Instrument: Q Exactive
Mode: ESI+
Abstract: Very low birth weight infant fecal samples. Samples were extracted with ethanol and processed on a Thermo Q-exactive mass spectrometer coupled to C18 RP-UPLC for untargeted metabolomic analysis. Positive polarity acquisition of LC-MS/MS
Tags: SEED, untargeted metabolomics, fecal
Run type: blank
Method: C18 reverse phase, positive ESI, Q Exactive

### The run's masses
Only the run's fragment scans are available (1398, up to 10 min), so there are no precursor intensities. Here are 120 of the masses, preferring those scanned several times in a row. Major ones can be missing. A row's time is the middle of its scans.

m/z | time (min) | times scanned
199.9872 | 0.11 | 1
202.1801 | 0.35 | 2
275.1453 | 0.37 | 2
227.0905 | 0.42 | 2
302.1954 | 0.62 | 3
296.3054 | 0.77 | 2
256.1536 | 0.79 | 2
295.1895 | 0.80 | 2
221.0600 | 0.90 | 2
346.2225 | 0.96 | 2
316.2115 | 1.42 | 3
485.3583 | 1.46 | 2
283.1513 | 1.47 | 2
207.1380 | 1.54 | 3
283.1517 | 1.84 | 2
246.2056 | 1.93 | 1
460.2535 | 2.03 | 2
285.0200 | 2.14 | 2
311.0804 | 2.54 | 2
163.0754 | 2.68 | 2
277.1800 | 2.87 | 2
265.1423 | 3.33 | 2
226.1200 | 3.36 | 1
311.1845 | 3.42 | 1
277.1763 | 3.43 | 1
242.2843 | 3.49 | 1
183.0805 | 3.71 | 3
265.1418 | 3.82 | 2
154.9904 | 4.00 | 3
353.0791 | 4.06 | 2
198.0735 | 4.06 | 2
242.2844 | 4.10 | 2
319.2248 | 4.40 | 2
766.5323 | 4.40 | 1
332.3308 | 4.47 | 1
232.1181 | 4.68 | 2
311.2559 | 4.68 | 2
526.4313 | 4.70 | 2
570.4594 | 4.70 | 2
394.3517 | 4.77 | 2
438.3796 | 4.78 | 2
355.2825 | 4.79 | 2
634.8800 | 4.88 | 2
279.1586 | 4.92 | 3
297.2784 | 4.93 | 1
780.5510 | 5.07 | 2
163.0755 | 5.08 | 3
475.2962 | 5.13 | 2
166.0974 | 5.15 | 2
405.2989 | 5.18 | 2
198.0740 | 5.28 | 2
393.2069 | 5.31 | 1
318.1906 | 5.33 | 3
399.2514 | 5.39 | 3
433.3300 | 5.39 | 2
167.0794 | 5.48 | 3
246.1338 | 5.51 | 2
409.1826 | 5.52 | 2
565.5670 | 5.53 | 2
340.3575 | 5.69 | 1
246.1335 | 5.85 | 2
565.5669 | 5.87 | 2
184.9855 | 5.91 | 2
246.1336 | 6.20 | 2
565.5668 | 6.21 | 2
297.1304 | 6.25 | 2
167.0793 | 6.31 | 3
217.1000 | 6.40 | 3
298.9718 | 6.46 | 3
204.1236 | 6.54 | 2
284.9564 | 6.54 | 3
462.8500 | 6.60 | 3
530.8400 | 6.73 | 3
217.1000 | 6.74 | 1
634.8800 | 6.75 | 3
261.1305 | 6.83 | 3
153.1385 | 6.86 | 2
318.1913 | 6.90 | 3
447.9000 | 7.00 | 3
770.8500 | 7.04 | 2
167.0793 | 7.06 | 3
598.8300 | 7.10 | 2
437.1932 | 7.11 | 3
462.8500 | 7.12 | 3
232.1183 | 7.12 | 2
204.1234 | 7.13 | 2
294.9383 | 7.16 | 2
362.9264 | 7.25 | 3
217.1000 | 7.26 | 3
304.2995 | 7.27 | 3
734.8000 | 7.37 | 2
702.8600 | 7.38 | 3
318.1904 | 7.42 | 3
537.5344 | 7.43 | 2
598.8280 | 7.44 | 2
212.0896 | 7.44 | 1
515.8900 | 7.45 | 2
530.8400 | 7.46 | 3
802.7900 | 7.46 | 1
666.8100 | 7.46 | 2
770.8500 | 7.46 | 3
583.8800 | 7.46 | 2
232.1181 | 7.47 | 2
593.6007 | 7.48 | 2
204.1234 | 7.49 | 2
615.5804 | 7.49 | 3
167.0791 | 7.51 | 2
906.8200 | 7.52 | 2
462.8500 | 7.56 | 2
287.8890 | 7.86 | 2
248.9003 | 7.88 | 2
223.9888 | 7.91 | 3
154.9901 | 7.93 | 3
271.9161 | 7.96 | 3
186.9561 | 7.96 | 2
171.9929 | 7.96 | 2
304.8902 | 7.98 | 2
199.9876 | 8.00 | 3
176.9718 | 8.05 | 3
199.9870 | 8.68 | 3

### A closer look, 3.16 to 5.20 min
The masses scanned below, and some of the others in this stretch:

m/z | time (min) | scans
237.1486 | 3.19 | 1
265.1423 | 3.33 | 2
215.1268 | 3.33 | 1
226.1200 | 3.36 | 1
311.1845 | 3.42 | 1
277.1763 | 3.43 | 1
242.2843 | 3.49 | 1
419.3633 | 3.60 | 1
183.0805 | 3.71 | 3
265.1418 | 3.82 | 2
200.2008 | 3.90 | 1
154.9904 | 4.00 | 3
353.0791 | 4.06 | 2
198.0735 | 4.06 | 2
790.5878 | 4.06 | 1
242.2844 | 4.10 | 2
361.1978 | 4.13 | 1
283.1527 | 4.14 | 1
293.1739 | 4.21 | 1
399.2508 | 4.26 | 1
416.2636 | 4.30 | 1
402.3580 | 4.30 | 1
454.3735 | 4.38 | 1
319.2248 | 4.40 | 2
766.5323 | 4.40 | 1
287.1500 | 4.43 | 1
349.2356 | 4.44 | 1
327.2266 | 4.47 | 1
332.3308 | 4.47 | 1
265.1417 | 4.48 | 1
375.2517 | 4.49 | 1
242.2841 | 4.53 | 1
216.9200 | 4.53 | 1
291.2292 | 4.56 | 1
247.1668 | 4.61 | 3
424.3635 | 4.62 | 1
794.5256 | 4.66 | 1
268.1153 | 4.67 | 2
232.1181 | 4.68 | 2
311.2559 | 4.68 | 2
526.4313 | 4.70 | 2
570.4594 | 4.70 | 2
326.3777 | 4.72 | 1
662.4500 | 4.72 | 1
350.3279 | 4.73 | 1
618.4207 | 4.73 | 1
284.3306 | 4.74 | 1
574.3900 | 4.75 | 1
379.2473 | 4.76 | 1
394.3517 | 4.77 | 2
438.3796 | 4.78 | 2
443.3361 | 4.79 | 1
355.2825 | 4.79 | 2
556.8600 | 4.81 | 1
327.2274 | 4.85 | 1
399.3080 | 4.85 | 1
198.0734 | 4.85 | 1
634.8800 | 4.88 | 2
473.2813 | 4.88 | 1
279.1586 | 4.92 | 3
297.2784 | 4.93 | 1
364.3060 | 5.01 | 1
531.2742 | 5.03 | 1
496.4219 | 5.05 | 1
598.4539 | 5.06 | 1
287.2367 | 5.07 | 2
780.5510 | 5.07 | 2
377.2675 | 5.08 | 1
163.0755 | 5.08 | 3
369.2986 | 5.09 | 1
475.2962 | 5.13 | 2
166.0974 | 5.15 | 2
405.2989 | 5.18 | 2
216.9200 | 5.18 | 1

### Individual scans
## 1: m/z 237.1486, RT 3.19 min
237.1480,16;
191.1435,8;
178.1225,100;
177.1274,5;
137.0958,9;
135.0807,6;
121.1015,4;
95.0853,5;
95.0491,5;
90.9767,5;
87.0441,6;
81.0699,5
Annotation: The ion is C14H21O3+. A better scan would help confirm this. Much of the strong signal is not assigned to this ion.

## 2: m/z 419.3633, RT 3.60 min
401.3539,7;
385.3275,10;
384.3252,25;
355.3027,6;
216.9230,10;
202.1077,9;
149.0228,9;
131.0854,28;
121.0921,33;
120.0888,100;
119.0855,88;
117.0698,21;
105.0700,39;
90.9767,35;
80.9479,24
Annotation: Mass differences fit H2O + NH3 to 384.3252. Ion formula probably C26H47N2O2+. Confidence 0.82.
Ranked candidates for C26H46N2O2 [M+H]+:
- CC(CCC(=O)NCCN)C1CCC2C3CCC4CC(O)CCC4(C)C3CCC12C 0.14
- CC(CCC(=O)NCCN)C1CCC2C3C(O)CC4CCCCC4(C)C3CCC12C (in silico) 0.03
- something else 0.83

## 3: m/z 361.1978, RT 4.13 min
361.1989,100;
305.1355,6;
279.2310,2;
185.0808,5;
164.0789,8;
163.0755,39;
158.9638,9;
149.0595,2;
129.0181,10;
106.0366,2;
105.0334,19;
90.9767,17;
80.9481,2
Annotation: Mass differences fit C4H8 to 305.1355. Ion formula probably C19H30NaO5+. Another ion of the same compound would help confirm this. Confidence 0.58.

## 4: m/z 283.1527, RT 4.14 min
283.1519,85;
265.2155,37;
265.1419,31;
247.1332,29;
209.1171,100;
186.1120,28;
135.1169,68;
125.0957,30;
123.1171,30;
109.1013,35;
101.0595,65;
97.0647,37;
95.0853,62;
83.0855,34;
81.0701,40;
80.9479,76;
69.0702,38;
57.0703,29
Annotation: Mass differences fit H2O to 265.1419. Fragments: 209.1171 C12H17O3+, 135.1169 C10H15+. Ion formula probably C15H23O5+. Confidence 0.79.

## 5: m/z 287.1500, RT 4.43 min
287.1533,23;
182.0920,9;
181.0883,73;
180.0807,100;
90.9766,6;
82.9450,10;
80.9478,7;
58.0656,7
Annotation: Candidate ion formulas, none certain: C15H19N4O2+ 0.82. If right, neutral C15H18N4O2, [M+H]+. Under C15H19N4O2+: peaks explained: 180.0807 C13H10N+, 58.0656 C3H8N+.

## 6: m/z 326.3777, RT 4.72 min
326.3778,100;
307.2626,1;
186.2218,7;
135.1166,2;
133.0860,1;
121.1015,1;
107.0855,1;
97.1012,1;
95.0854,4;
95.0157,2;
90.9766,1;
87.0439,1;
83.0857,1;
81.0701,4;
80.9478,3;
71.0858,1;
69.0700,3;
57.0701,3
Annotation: Ion formula probably C22H48N+.

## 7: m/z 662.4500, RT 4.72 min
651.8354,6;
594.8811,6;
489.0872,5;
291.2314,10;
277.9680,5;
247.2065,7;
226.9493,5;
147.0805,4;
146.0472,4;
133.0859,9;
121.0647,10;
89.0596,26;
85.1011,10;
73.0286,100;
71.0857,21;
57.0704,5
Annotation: Ion C34H64NO11+, likely [M+NH4]+ of C34H60O11; structure open. Confidence 0.90. Likely class: Benzene and substituted derivatives.
Ranked candidates for C34H60O11 [M+NH4]+:
- CCCCCCCCCc1ccc(OCCOCCOCCOCCOCCOCCOCCOCCOCCOC=O)cc1 (in silico) 0.14
- CCCCCCCCCc1ccc(OCCOCCOCCOCCOCCOCCOCCOCCOCCC(=O)O)cc1 0.13
- CCCCCCCCCc1ccc(OCCOCCOCCOCCOCCOCCOCCOCCOCC(=O)OC)cc1 0.05
- something else 0.68

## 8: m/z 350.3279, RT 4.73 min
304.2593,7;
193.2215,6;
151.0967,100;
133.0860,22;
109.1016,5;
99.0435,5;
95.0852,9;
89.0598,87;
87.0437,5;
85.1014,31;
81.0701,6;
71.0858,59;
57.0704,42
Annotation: [M+NH4]+ of C19H40O4; a weak lead is 2-[2-(2-tridecoxyethoxy)ethoxy]ethanol, CCCCCCCCCCCCCOCCOCCOCCO or something close to it. Confidence 0.57. Likely class: Organooxygen compounds.

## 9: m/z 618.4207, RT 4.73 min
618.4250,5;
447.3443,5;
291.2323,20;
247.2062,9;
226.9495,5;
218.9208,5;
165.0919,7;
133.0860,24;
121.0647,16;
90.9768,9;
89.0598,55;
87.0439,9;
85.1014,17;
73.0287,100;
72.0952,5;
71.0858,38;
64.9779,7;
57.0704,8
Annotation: Ion formula probably C32H60NO10+. Confidence 0.63.
Ranked candidates for C32H56O10 [M+NH4]+:
- CCCCCCCCCc1ccc(OCCOCCOCCOCCOCCOCCOCCOCCOC=O)cc1 (in silico) 0.10
- CCCCCCCCCc1ccc(OCCOCCOCCOCCOCCOCCOCCOCCC(=O)O)cc1 0.04
- something else 0.86

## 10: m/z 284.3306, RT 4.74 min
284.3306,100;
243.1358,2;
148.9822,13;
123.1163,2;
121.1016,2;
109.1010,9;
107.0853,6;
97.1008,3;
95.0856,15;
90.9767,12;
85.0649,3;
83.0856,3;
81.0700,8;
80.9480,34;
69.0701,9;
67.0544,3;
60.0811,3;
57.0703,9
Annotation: The ion is C19H42N+. A better scan would help confirm this.

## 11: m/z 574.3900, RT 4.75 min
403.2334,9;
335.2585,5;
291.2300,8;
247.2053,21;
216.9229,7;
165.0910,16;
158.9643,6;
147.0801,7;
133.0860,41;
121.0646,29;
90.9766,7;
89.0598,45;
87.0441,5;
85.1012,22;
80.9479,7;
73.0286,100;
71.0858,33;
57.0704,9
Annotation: [M+NH4]+ of C30H52O9; a weak lead is CCCCCCCCCc1ccc(OCCOCCOCCOCCOCCOCCOCCC(=O)O)cc1 or something close to it. Confidence 0.52.
Ranked candidates for C30H52O9 [M+NH4]+:
- CCCCCCCCCc1ccc(OCCOCCOCCOCCOCCOCCOCCC(=O)O)cc1 0.21
- CCCCCCCCCc1ccc(OCCOCCOCCOCCOCCOCCOCCOC=O)cc1 (in silico) 0.05
- something else 0.74

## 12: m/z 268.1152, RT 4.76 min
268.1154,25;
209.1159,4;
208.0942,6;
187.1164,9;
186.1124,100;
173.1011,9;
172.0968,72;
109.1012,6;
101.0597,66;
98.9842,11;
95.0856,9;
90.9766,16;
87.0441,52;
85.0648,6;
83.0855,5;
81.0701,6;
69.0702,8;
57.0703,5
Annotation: Low-mass fragments fit 109.1012 C8H13+, 95.0856 C7H11+, 87.0441 C4H7O2+, 81.0701 C6H9+, 69.0702 C5H9+.

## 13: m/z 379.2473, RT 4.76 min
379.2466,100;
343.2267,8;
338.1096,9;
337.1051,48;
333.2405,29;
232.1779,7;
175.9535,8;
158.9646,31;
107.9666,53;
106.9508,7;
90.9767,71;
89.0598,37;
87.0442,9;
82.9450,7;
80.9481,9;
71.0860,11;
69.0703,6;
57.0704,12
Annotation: Mass differences fit 2 H2O to 343.2267, CH2O2 to 333.2405. Ion formula probably C22H35O5+. The call may need more than this one scan. Much of the strong signal is not assigned to this ion.

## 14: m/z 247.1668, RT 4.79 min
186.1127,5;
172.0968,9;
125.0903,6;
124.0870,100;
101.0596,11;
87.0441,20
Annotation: Ion formula probably C12H19N6+. Another ion of the same compound would help confirm this. Confidence 0.65.

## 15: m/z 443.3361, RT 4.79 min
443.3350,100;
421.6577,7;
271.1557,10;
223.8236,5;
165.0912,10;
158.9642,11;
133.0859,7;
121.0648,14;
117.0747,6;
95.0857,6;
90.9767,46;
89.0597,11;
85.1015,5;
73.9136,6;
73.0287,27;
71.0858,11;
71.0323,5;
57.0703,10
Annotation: Ion formula probably C23H48NaO6+. Another ion of the same compound would help confirm this. Confidence 0.63.

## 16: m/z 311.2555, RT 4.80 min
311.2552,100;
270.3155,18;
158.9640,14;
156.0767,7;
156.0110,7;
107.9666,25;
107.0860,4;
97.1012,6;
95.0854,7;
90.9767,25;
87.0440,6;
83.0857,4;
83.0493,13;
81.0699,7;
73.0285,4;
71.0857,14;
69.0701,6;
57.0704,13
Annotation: Ion C17H36NaO3+, likely [M+Na]+ of C17H36O3; structure open. Another ion of the same compound would help confirm this. Confidence 0.88.

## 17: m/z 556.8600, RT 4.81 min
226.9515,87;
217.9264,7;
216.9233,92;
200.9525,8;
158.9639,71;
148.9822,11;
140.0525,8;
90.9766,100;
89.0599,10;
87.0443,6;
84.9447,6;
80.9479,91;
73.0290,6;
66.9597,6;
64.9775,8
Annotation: Reads as inorganic or metal-containing ion. Confidence 0.80.

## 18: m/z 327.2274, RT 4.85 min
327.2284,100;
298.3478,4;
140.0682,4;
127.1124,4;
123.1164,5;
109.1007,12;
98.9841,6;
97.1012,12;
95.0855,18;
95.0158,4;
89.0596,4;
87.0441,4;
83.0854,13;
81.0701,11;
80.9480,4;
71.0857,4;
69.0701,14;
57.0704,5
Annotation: Low-mass fragments fit 109.1007 C8H13+, 97.1012 C7H13+, 95.0855 C7H11+, 83.0854 C6H11+, 69.0701 C5H9+. Candidate ion formulas, none certain: C17H31N2O4+ 0.30.

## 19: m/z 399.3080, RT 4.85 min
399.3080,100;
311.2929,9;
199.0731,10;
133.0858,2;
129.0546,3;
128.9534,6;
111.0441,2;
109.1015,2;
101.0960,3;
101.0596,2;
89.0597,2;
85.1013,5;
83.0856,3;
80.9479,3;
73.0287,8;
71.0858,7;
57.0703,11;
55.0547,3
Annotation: [M+Na]+ of C21H44O5; a weak lead is 2-[2-[2-(2-tridecoxyethoxy)ethoxy]ethoxy]ethanol, CCCCCCCCCCCCCOCCOCCOCCOCCO or something close to it. Confidence 0.53. Likely class: Organooxygen compounds. Another ion of the same compound would help confirm this.

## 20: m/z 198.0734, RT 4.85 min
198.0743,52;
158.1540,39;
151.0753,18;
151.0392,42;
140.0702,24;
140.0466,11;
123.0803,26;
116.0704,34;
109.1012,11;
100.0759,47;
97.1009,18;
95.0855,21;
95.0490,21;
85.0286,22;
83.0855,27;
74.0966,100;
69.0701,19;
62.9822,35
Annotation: Low-mass fragments fit 116.0704 C5H10NO2+, 85.0286 C4H5O2+, 74.0966 C4H12N+, 69.0701 C5H9+.

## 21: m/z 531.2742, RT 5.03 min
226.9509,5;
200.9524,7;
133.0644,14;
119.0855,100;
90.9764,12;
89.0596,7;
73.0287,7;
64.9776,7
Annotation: Low-mass fragments fit 119.0855 C9H11+, 89.0596 C4H9O2+, 73.0287 C3H5O2+.

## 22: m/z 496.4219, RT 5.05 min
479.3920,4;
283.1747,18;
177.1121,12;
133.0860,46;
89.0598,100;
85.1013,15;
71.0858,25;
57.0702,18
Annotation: [M+NH4]+ of C26H54O7; a weak lead is 3,6,9,12,15,18-Hexaoxadotriacontan-1-ol, CCCCCCCCCCCCCCOCCOCCOCCOCCOCCOCCO or something close to it. Confidence 0.59. Likely class: Organooxygen compounds.

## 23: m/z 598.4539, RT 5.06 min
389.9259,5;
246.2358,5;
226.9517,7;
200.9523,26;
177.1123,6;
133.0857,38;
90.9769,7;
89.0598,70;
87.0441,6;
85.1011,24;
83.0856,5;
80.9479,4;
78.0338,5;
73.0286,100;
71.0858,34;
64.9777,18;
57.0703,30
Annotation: Ion C30H64NO10+, likely [M+NH4]+ of C30H60O10; structure open. A better scan would help confirm this. Confidence 0.90.
Ranked candidates for C30H60O10 [M+NH4]+:
- CCCCCCCCCCCCCC(=O)OCCOCCOCCOCCOCCOCCOCCOCCO 0.42
- something else 0.58

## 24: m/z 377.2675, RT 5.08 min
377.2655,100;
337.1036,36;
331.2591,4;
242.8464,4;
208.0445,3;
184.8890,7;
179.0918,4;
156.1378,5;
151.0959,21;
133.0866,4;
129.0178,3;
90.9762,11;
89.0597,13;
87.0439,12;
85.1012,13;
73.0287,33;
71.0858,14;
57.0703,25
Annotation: Low-mass fragments fit 89.0597 C4H9O2+, 85.1012 C6H13+, 73.0287 C3H5O2+, 71.0858 C5H11+, 57.0703 C4H9+. Possible markers: 89.0597 (polyethylene glycol unit).

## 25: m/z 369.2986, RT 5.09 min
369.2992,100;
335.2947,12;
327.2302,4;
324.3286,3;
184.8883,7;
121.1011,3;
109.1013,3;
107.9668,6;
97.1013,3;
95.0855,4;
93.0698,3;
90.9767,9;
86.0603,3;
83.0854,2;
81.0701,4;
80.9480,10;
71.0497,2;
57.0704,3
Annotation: Ion formula probably C22H41O4+. A better scan would help confirm this.

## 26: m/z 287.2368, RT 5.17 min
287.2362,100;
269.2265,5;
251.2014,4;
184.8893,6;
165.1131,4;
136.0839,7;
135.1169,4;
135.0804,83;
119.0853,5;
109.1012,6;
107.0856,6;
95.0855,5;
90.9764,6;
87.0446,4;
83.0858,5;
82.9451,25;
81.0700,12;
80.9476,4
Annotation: Ion C20H31O+, likely [M+H]+ of C20H30O; structure open. Confidence 0.72.
Ranked candidates for C20H30O [M+H]+:
- CC1=CC23CCC4C(C)(C)CCCC4(C)C2CC1CC3=O 0.05
- Ferruginol, CC(C)c1cc2c(cc1O)C1(C)CCCC(C)(C)C1CC2 0.05
- something else 0.90

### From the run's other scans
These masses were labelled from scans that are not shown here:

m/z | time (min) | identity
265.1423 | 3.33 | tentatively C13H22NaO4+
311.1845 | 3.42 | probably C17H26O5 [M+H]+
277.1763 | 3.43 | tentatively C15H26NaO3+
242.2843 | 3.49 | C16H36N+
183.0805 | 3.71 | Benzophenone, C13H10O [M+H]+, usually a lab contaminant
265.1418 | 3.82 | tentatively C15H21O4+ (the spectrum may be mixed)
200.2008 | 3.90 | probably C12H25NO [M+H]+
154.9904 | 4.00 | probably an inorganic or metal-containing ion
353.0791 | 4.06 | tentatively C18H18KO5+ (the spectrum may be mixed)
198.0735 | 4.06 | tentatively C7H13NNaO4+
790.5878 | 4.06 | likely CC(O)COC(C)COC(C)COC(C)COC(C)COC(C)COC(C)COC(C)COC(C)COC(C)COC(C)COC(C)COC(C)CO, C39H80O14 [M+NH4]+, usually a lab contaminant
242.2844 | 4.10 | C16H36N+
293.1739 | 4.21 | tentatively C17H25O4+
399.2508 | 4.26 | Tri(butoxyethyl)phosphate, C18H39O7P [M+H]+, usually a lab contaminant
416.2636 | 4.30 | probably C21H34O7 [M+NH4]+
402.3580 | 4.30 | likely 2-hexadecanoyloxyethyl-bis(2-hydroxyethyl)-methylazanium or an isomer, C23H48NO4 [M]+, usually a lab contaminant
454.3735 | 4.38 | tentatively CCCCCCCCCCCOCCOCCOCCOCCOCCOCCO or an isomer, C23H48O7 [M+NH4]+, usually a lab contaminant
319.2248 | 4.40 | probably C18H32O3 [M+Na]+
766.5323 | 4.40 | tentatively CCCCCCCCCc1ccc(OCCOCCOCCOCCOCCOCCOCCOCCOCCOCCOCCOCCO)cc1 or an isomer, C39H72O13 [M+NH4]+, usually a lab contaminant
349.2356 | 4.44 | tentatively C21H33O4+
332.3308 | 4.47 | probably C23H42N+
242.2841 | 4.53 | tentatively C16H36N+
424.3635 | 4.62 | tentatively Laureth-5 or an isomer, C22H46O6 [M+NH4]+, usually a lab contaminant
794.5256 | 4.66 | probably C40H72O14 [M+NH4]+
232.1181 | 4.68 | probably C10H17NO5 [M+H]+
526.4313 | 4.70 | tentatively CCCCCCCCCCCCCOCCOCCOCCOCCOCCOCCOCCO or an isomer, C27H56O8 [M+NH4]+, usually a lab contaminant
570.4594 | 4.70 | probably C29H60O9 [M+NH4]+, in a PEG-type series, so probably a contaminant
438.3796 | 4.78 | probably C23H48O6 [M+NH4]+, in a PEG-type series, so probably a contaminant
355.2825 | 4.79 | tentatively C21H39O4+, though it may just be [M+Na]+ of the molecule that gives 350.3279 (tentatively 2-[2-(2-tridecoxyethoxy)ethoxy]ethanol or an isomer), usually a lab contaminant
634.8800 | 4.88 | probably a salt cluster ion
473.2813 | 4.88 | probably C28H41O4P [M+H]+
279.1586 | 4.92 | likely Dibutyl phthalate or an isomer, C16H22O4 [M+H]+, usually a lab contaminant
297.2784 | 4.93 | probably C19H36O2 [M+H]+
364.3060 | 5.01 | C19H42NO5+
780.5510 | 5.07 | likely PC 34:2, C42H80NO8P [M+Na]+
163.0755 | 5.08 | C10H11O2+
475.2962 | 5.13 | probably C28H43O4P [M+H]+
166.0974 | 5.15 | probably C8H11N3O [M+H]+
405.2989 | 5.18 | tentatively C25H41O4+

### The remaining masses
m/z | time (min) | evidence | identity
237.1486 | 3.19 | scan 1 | probably C14H21O3+ (the spectrum may be mixed)
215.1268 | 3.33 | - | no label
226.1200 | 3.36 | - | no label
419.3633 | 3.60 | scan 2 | tentatively C26H47N2O2+
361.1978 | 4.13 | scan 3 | tentatively C19H30NaO5+
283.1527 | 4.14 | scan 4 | tentatively C15H23O5+
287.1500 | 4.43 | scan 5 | no label
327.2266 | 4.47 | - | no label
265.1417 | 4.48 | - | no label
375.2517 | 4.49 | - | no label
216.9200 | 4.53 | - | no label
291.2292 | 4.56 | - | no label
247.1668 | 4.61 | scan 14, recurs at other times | tentatively C12H19N6+ (perhaps background, or a peak's tail)
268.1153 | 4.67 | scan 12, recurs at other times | no label (perhaps background, or a peak's tail)
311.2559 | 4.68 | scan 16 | probably C17H36O3 [M+Na]+
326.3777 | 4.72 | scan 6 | tentatively C22H48N+
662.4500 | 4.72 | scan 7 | probably C34H60O11 [M+NH4]+
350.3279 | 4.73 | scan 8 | tentatively 2-[2-(2-tridecoxyethoxy)ethoxy]ethanol or an isomer, C19H40O4 [M+NH4]+, usually a lab contaminant
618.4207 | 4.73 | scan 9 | tentatively C32H60NO10+
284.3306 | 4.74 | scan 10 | probably C19H42N+
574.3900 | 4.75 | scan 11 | tentatively CCCCCCCCCc1ccc(OCCOCCOCCOCCOCCOCCOCCC(=O)O)cc1 or an isomer, C30H52O9 [M+NH4]+, usually a lab contaminant
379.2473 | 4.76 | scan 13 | tentatively C22H35O5+ (the spectrum may be mixed)
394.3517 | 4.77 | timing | probably [M+NH4]+ of the molecule that gives 399.3080 (C21H44O5), usually a lab contaminant
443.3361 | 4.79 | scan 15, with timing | probably [M+Na]+ of the molecule that gives 438.3796 (C23H48O6), in a PEG-type series, so probably a contaminant
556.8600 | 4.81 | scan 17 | probably an inorganic or metal-containing ion
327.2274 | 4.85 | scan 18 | no label
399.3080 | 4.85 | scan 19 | tentatively 2-[2-[2-(2-tridecoxyethoxy)ethoxy]ethoxy]ethanol or an isomer, C21H44O5 [M+Na]+, usually a lab contaminant
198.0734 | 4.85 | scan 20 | no label
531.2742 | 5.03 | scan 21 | no label
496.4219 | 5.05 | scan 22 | tentatively 3,6,9,12,15,18-Hexaoxadotriacontan-1-ol or an isomer, C26H54O7 [M+NH4]+, usually a lab contaminant
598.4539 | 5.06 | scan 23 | probably C30H60O10 [M+NH4]+
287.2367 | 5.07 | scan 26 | probably C20H30O [M+H]+
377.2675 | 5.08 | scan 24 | no label
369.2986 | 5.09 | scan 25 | tentatively C22H41O4+
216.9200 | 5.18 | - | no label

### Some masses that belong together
- At 4.78 min, 2 masses probably come from one molecule, C23H48O6, in a PEG-type series, so probably a contaminant: 438.3796 [M+NH4]+ and 443.3361 [M+Na]+.
- At 4.85 min, 2 masses probably come from one molecule, tentatively 2-[2-[2-(2-tridecoxyethoxy)ethoxy]ethoxy]ethanol or an isomer (C21H44O5), usually a lab contaminant: 399.3080 [M+Na]+ and 394.3517 [M+NH4]+.